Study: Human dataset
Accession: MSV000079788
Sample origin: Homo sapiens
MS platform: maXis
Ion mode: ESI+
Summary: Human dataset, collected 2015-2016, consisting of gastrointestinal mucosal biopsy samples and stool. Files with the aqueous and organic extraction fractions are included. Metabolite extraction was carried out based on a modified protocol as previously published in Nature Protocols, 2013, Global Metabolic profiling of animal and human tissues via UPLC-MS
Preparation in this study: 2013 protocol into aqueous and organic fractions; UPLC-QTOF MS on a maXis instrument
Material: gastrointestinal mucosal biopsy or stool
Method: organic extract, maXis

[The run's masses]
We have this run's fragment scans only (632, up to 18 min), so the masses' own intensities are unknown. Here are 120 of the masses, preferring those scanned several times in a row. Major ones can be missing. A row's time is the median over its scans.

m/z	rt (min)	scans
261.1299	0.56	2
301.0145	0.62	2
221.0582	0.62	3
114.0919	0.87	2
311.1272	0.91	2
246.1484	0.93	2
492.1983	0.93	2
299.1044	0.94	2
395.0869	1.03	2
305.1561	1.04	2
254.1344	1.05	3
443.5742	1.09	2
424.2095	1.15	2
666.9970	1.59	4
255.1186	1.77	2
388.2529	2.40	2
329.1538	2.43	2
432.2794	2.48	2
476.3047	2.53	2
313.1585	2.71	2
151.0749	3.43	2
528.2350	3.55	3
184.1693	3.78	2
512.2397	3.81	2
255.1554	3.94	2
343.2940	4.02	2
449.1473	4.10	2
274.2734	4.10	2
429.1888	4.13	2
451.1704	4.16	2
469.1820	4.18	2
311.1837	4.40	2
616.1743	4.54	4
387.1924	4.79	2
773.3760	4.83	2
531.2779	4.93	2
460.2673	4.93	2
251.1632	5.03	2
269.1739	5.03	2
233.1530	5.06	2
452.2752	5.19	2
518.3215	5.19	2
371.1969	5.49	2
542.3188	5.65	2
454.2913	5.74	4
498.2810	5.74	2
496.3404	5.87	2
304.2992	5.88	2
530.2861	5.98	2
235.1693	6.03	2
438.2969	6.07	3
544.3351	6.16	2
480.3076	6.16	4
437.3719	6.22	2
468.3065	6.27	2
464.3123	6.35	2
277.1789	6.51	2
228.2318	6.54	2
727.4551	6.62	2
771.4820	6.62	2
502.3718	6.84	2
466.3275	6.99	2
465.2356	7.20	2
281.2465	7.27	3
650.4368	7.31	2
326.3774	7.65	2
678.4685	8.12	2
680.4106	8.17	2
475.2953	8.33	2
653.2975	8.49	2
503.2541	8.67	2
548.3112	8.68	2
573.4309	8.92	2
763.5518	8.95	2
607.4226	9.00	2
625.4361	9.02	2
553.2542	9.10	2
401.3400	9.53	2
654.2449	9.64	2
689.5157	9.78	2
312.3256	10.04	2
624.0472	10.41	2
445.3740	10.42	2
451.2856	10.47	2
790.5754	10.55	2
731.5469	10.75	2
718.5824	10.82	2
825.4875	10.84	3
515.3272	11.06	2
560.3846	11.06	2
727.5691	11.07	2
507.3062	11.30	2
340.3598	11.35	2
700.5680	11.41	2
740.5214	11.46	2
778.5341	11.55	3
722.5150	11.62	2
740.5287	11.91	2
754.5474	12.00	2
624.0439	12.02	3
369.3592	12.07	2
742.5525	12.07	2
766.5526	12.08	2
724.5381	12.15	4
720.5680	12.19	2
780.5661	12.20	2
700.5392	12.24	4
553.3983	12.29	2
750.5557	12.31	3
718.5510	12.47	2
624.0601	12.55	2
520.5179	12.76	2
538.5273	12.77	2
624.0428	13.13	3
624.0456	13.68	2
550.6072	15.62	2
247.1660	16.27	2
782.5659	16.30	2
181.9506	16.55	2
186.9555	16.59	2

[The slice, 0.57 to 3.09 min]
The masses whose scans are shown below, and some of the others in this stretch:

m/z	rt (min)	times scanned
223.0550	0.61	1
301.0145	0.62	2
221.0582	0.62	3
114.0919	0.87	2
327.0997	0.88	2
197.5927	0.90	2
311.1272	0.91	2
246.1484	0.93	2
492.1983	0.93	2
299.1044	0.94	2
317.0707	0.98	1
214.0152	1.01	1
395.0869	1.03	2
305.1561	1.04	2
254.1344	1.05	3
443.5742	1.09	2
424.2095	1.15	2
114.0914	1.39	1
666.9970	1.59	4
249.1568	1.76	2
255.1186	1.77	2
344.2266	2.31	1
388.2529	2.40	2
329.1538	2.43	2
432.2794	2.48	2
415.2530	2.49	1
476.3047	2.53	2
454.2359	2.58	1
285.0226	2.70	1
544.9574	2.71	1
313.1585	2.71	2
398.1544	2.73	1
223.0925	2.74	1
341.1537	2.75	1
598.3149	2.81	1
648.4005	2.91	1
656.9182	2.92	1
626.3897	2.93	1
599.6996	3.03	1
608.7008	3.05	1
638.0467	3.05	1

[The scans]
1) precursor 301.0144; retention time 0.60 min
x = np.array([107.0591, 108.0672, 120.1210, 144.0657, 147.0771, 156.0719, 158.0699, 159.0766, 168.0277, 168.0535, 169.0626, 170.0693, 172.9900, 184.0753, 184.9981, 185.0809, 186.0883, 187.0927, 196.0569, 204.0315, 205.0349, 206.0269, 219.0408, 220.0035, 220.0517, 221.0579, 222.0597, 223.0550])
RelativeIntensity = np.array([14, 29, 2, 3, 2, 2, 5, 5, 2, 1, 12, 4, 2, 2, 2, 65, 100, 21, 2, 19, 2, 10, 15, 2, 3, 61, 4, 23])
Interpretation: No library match. Ranked ion formulas (unconfirmed): C10H10ClN4O3S+, score 0.17. Neutral losses: SO3 to 221.0579.

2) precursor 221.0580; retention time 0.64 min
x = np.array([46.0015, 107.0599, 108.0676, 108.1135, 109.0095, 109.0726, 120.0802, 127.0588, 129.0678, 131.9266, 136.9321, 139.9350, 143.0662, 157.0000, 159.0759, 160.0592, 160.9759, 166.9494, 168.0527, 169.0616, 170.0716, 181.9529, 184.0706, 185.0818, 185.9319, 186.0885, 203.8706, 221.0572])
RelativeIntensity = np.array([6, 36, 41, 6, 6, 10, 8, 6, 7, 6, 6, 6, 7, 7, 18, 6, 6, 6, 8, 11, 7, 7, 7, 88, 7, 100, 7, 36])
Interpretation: C10H10ClN4+; most likely C10H9ClN4 as [M+H]+. No structure assigned. (p = 0.76).
Peak formulas, by exact mass: 107.0599 C6H7N2+ loss of C4H3ClN2 | 120.0802 C8H10N+ loss of C2ClN3 | 170.0716 C10H8N3+ loss of H2ClN | 185.0818 C10H9N4+ loss of HCl | 221.0572 C10H10ClN4+ (precursor)
Ranked candidates for C10H9ClN4 [M+H]+: 22% 4-N-(6-chloropyridazin-3-yl)benzene-1,4-diamine, Nc1ccc(Nc2ccc(Cl)nn2)cc1 | 78% none of these

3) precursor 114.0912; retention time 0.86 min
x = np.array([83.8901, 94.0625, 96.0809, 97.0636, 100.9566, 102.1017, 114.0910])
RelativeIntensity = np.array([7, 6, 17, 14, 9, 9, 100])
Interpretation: C6H12NO+; most likely C6H11NO as [M+H]+. No structure assigned. This scan alone may not settle the call. (p = 0.72).
Peak formulas, by exact mass: 96.0809 C6H10N+ loss of H2O | 97.0636 C6H9O+ loss of NH3 | 114.0910 C6H12NO+ (precursor)
Ranked candidates for C6H11NO [M+H]+: 29% Caprolactam, OC1=NCCCCC1 | 71% none of these

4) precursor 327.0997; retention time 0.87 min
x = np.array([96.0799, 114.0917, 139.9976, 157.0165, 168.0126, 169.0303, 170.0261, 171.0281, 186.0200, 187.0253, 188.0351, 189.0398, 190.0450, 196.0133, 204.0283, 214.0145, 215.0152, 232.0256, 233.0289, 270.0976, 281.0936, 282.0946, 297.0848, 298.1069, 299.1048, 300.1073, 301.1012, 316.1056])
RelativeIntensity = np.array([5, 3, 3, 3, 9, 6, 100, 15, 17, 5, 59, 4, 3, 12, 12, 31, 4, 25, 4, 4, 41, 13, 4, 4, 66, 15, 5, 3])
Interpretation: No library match. No formula scored well. Neutral losses: CO to 299.1048, CH2O2 to 281.0936.

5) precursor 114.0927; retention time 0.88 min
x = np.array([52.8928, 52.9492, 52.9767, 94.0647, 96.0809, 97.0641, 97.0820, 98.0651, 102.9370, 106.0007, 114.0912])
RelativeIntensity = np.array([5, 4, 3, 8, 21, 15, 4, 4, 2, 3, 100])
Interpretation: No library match. No formula scored well. Neutral losses: H2O to 96.0809. Small ions: 96.0809 C6H10N+.

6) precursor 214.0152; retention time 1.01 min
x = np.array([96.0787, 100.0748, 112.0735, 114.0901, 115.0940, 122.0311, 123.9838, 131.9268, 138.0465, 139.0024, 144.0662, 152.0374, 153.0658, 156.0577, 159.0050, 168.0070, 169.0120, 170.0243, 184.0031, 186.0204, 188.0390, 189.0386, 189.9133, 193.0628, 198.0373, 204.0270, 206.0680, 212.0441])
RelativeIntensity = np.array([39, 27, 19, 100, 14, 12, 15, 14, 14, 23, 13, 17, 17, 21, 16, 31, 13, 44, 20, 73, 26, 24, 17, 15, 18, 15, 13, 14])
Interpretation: Tentative composition C8H8NO4S+. Another ion of the same compound would help confirm this. Much of the strong signal is not assigned to this ion.

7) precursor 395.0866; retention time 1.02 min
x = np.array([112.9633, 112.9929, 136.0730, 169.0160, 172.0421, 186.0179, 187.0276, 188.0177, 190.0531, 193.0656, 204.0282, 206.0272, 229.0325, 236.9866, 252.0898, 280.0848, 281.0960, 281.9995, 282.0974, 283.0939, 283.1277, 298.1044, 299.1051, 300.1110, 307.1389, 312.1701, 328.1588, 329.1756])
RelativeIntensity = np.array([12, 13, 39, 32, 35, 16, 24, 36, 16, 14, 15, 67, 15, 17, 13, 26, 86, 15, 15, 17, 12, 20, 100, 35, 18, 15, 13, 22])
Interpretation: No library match. Ranked ion formulas (unconfirmed): C18H17F2N2O4S+, score 0.10.

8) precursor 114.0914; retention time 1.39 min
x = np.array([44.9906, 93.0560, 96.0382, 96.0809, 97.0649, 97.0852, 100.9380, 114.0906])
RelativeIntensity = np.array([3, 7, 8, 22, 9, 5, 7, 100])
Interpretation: C6H12NO+; most likely C6H11NO as [M+H]+. No structure assigned. (p = 0.86).
Peak formulas, by exact mass: 96.0809 C6H10N+ loss of H2O | 97.0649 C6H9O+ loss of NH3 | 114.0906 C6H12NO+ (precursor)

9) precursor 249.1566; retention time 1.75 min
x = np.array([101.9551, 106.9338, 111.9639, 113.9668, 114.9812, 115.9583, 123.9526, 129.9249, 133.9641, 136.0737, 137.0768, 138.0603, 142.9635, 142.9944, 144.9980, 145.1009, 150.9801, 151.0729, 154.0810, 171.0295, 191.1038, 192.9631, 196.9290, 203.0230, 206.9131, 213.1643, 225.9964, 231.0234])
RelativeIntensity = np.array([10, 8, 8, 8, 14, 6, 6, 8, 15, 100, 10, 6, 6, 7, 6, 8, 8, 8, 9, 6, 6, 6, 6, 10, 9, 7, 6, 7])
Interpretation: Tentative composition C12H22N2NaO2+. Another ion of the same compound would help confirm this. (p = 0.60).
Peak formulas, by exact mass: 136.0737 C6H11NNaO+ loss of C6H11NO | 145.1009 C11H13+ | 151.0729 C7H12NaO2+ loss of C5H10N2 | 191.1038 C10H16NaO2+ loss of C2H6N2

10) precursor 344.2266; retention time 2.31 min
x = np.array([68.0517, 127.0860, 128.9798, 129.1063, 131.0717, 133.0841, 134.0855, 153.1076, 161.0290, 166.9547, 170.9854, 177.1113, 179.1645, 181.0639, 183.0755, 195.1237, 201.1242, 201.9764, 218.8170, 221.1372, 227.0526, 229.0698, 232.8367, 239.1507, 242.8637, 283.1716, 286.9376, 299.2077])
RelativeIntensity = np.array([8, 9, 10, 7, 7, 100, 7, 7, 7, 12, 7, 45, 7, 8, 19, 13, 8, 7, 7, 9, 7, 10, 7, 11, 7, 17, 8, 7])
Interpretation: Tentative composition C14H34NO8+. Much of the strong signal is not assigned to this ion.

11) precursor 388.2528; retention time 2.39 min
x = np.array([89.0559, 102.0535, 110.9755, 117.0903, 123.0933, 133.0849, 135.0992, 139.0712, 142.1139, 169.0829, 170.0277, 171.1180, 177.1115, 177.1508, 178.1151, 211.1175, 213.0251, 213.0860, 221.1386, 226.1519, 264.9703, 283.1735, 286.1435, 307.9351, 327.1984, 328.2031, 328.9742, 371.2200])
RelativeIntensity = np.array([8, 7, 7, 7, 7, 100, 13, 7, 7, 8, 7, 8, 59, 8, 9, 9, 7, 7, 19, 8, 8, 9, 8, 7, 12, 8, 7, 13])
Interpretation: Likely Octaethylene glycol, OCCOCCOCCOCCOCCOCCOCCOCCO (C16H34O9, [M+NH4]+). (p = 0.85).
Peak formulas, by exact mass: 117.0903 C6H13O2+ | 133.0849 C6H13O3+ from *CCOCCOCCO | 170.0277 C3H8NO7+ | 177.1115 C8H17O4+ from *CCOCCOCCOCCO | 211.1175 C8H19O6+ loss of C8H19NO3 | 283.1735 C12H27O7+ from *OCCOCCOCCOCCOCCOCCO | 327.1984 C14H31O8+ from *OCCOCCOCCOCCOCCOCCOCCO
Ranked candidates for C16H34O9 [M+NH4]+: 85% Octaethylene glycol, OCCOCCOCCOCCOCCOCCOCCOCCO | 15% none of these

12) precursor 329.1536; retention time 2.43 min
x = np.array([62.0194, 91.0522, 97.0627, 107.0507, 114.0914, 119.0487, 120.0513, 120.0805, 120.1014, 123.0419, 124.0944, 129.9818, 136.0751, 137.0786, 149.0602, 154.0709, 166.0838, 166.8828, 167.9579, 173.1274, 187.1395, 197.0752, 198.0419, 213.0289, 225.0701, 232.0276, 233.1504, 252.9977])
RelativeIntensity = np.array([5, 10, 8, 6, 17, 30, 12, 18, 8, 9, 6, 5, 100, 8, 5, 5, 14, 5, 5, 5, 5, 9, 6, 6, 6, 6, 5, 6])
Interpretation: C15H25N2O4S+; most likely C15H24N2O4S as [M+H]+. No structure assigned. This scan alone may not settle the call. (p = 0.72).
Peak formulas, by exact mass: 114.0914 C6H12NO+ | 119.0487 C8H7O+ | 120.0805 C8H10N+ | 120.1014 C5H14NO2+ | 136.0751 C8H10NO+ loss of C7H15NO3S | 149.0602 C9H9O2+ loss of C6H16N2O2S | 173.1274 C8H17N2O2+ loss of C7H8O2S | 197.0752 C9H13N2OS+ loss of C6H12O3 | 225.0701 C10H13N2O2S+ loss of C5H12O2 | 233.1504 C10H21N2O4+ loss of C5H4S

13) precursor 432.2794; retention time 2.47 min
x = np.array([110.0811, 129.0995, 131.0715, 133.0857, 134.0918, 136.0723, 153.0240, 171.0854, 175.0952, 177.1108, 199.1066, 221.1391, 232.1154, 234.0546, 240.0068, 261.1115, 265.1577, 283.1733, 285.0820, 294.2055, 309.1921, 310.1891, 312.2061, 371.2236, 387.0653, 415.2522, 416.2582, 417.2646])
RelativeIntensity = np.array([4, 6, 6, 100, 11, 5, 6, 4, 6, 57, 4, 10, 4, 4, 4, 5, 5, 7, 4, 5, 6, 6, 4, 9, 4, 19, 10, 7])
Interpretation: Likely Nonaethylene glycol, OCCOCCOCCOCCOCCOCCOCCOCCOCCO (C18H38O10, [M+NH4]+). (p = 0.86). Class: Organooxygen compounds. This scan alone may not settle the call.
Peak formulas, by exact mass: 133.0857 C6H13O3+ from *CCOCCOCCO | 175.0952 C8H15O4+ | 177.1108 C8H17O4+ from *CCOCCOCCOCCO | 221.1391 C10H21O5+ from *CCOCCOCCOCCOCCO | 232.1154 C10H18NO5+ | 283.1733 C12H27O7+ from *OCCOCCOCCOCCOCCOCCO | 371.2236 C16H35O9+ from *OCCOCCOCCOCCOCCOCCOCCOCCO | 415.2522 C18H39O10+ loss of NH3
Ranked candidates for C18H38O10 [M+NH4]+: 86% Nonaethylene glycol, OCCOCCOCCOCCOCCOCCOCCOCCOCCO | 14% none of these

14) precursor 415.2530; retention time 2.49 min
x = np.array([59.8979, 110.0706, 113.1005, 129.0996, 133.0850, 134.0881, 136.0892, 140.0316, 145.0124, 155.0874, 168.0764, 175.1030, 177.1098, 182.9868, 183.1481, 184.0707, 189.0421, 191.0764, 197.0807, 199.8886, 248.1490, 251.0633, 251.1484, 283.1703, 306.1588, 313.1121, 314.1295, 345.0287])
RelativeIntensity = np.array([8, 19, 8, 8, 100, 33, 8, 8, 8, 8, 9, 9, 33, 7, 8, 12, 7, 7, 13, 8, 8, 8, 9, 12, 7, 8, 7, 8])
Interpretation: Comes out with scan 13, and together they fit one molecule, C18H38O10, as [M+NH4]+ there and [M+H]+ here. Likely Nonaethylene glycol, OCCOCCOCCOCCOCCOCCOCCOCCOCCO (C18H38O10, [M+H]+). (p = 0.78).
Peak formulas, by exact mass: 133.0850 C6H13O3+ from *CCOCCOCCO | 145.0124 C5H5O5+ | 197.0807 C10H13O4+ | 251.1484 C11H23O6+ from *COCCOCCOCCOCCOCCO
Ranked candidates for C18H38O10 [M+H]+: 78% Nonaethylene glycol, OCCOCCOCCOCCOCCOCCOCCOCCOCCO | 22% none of these

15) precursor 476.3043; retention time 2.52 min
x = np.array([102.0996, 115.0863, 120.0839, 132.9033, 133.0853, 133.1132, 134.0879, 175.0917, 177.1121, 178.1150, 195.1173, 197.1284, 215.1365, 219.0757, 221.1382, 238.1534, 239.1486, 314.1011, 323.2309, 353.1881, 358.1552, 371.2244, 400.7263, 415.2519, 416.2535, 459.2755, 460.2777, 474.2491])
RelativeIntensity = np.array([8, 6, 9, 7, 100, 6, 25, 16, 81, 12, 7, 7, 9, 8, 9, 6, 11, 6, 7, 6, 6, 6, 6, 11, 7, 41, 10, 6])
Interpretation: [M+NH4]+ of C20H42O11; probably decaethylene glycol, OCCOCCOCCOCCOCCOCCOCCOCCOCCOCCO or a near isomer. (p = 0.86). Class: Organooxygen compounds.
Peak formulas, by exact mass: 133.0853 C6H13O3+ | 177.1121 C8H17O4+ | 195.1173 C15H15+ | 221.1382 C10H21O5+ | 239.1486 C10H23O6+ | 371.2244 C16H35O9+ loss of C4H11NO2 | 415.2519 C18H39O10+ loss of C2H7NO | 459.2755 C20H43O11+ loss of NH3
Ranked candidates for C20H42O11 [M+NH4]+: 40% decaethylene glycol, OCCOCCOCCOCCOCCOCCOCCOCCOCCOCCO | 60% none of these

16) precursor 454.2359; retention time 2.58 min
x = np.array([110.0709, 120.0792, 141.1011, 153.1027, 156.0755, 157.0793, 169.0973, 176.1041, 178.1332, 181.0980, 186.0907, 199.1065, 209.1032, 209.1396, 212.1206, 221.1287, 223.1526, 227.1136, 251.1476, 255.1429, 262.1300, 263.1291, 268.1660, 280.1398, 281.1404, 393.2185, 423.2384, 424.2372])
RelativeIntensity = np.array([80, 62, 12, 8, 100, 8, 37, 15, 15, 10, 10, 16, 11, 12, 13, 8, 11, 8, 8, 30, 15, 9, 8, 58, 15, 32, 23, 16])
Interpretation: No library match. No formula scored well. Small ions: 153.1027 C8H13N2O+.

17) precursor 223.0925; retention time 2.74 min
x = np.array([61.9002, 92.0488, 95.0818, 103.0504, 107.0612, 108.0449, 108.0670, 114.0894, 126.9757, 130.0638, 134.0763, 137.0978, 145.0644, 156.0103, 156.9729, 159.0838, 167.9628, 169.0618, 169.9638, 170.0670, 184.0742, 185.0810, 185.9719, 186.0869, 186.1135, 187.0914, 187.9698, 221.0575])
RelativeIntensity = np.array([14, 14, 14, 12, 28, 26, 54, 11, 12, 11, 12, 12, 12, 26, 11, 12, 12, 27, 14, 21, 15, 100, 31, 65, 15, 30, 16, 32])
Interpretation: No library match. No formula scored well. Neutral losses: 3 H2O to 169.0618.

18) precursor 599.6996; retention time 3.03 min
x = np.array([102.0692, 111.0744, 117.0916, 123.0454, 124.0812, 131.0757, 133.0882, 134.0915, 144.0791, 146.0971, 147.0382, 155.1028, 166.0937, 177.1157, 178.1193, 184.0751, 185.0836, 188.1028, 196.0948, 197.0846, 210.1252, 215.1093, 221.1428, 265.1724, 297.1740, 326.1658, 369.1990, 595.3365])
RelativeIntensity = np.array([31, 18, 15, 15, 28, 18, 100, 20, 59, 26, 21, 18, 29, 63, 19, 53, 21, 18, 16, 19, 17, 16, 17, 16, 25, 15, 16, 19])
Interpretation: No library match. No formula scored well. Small ions: 146.0971 C10H12N+, 117.0916 C6H13O2+.

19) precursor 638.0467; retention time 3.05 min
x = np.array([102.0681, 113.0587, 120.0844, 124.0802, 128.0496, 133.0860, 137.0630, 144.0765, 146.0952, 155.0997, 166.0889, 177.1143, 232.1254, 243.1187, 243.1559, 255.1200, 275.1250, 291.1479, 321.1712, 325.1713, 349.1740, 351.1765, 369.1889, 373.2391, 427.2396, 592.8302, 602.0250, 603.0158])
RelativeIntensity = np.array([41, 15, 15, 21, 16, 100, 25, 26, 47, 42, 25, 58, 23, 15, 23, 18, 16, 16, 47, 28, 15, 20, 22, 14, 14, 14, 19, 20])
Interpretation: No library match. No formula scored well. Neutral losses: 2 H2O to 602.0250. Small ions: 128.0496 C9H6N+.

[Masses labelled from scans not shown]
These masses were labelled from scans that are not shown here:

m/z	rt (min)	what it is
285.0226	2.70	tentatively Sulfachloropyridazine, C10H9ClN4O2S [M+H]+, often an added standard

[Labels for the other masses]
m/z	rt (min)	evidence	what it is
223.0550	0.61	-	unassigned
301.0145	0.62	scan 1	unassigned
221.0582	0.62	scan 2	probably C10H9ClN4 [M+H]+
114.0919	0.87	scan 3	probably C6H11NO [M+H]+
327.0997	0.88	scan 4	unassigned
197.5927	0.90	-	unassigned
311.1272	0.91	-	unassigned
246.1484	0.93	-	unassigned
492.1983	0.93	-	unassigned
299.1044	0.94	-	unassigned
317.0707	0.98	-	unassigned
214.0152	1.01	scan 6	tentatively C8H8NO4S+ (the spectrum may be mixed)
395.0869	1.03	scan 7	unassigned
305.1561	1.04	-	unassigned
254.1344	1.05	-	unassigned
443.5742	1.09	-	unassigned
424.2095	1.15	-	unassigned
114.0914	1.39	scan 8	probably C6H11NO [M+H]+
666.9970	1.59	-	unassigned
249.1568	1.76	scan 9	tentatively C12H22N2NaO2+
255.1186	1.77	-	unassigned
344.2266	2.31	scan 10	tentatively C14H34NO8+ (the spectrum may be mixed), in a PEG-type series, so probably a contaminant
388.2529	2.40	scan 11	likely Octaethylene glycol, C16H34O9 [M+NH4]+, usually a lab contaminant
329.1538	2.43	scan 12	probably C15H24N2O4S [M+H]+
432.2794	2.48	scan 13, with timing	probably [M+NH4]+ of the molecule that gives 415.2530 (likely Nonaethylene glycol), usually a lab contaminant
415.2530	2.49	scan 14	likely Nonaethylene glycol, C18H38O10 [M+H]+, usually a lab contaminant
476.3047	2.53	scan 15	likely decaethylene glycol or an isomer, C20H42O11 [M+NH4]+, usually a lab contaminant
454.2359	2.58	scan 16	unassigned
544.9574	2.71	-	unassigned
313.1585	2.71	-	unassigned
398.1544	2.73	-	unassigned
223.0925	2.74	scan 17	unassigned
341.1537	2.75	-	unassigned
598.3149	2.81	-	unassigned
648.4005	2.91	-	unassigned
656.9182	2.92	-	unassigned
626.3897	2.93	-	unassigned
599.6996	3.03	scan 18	unassigned
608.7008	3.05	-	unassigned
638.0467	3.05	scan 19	unassigned

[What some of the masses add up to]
- At 2.49 min, 2 masses probably come from one molecule, likely Nonaethylene glycol (C18H38O10), usually a lab contaminant: 415.2530 [M+H]+ and 432.2794 [M+NH4]+.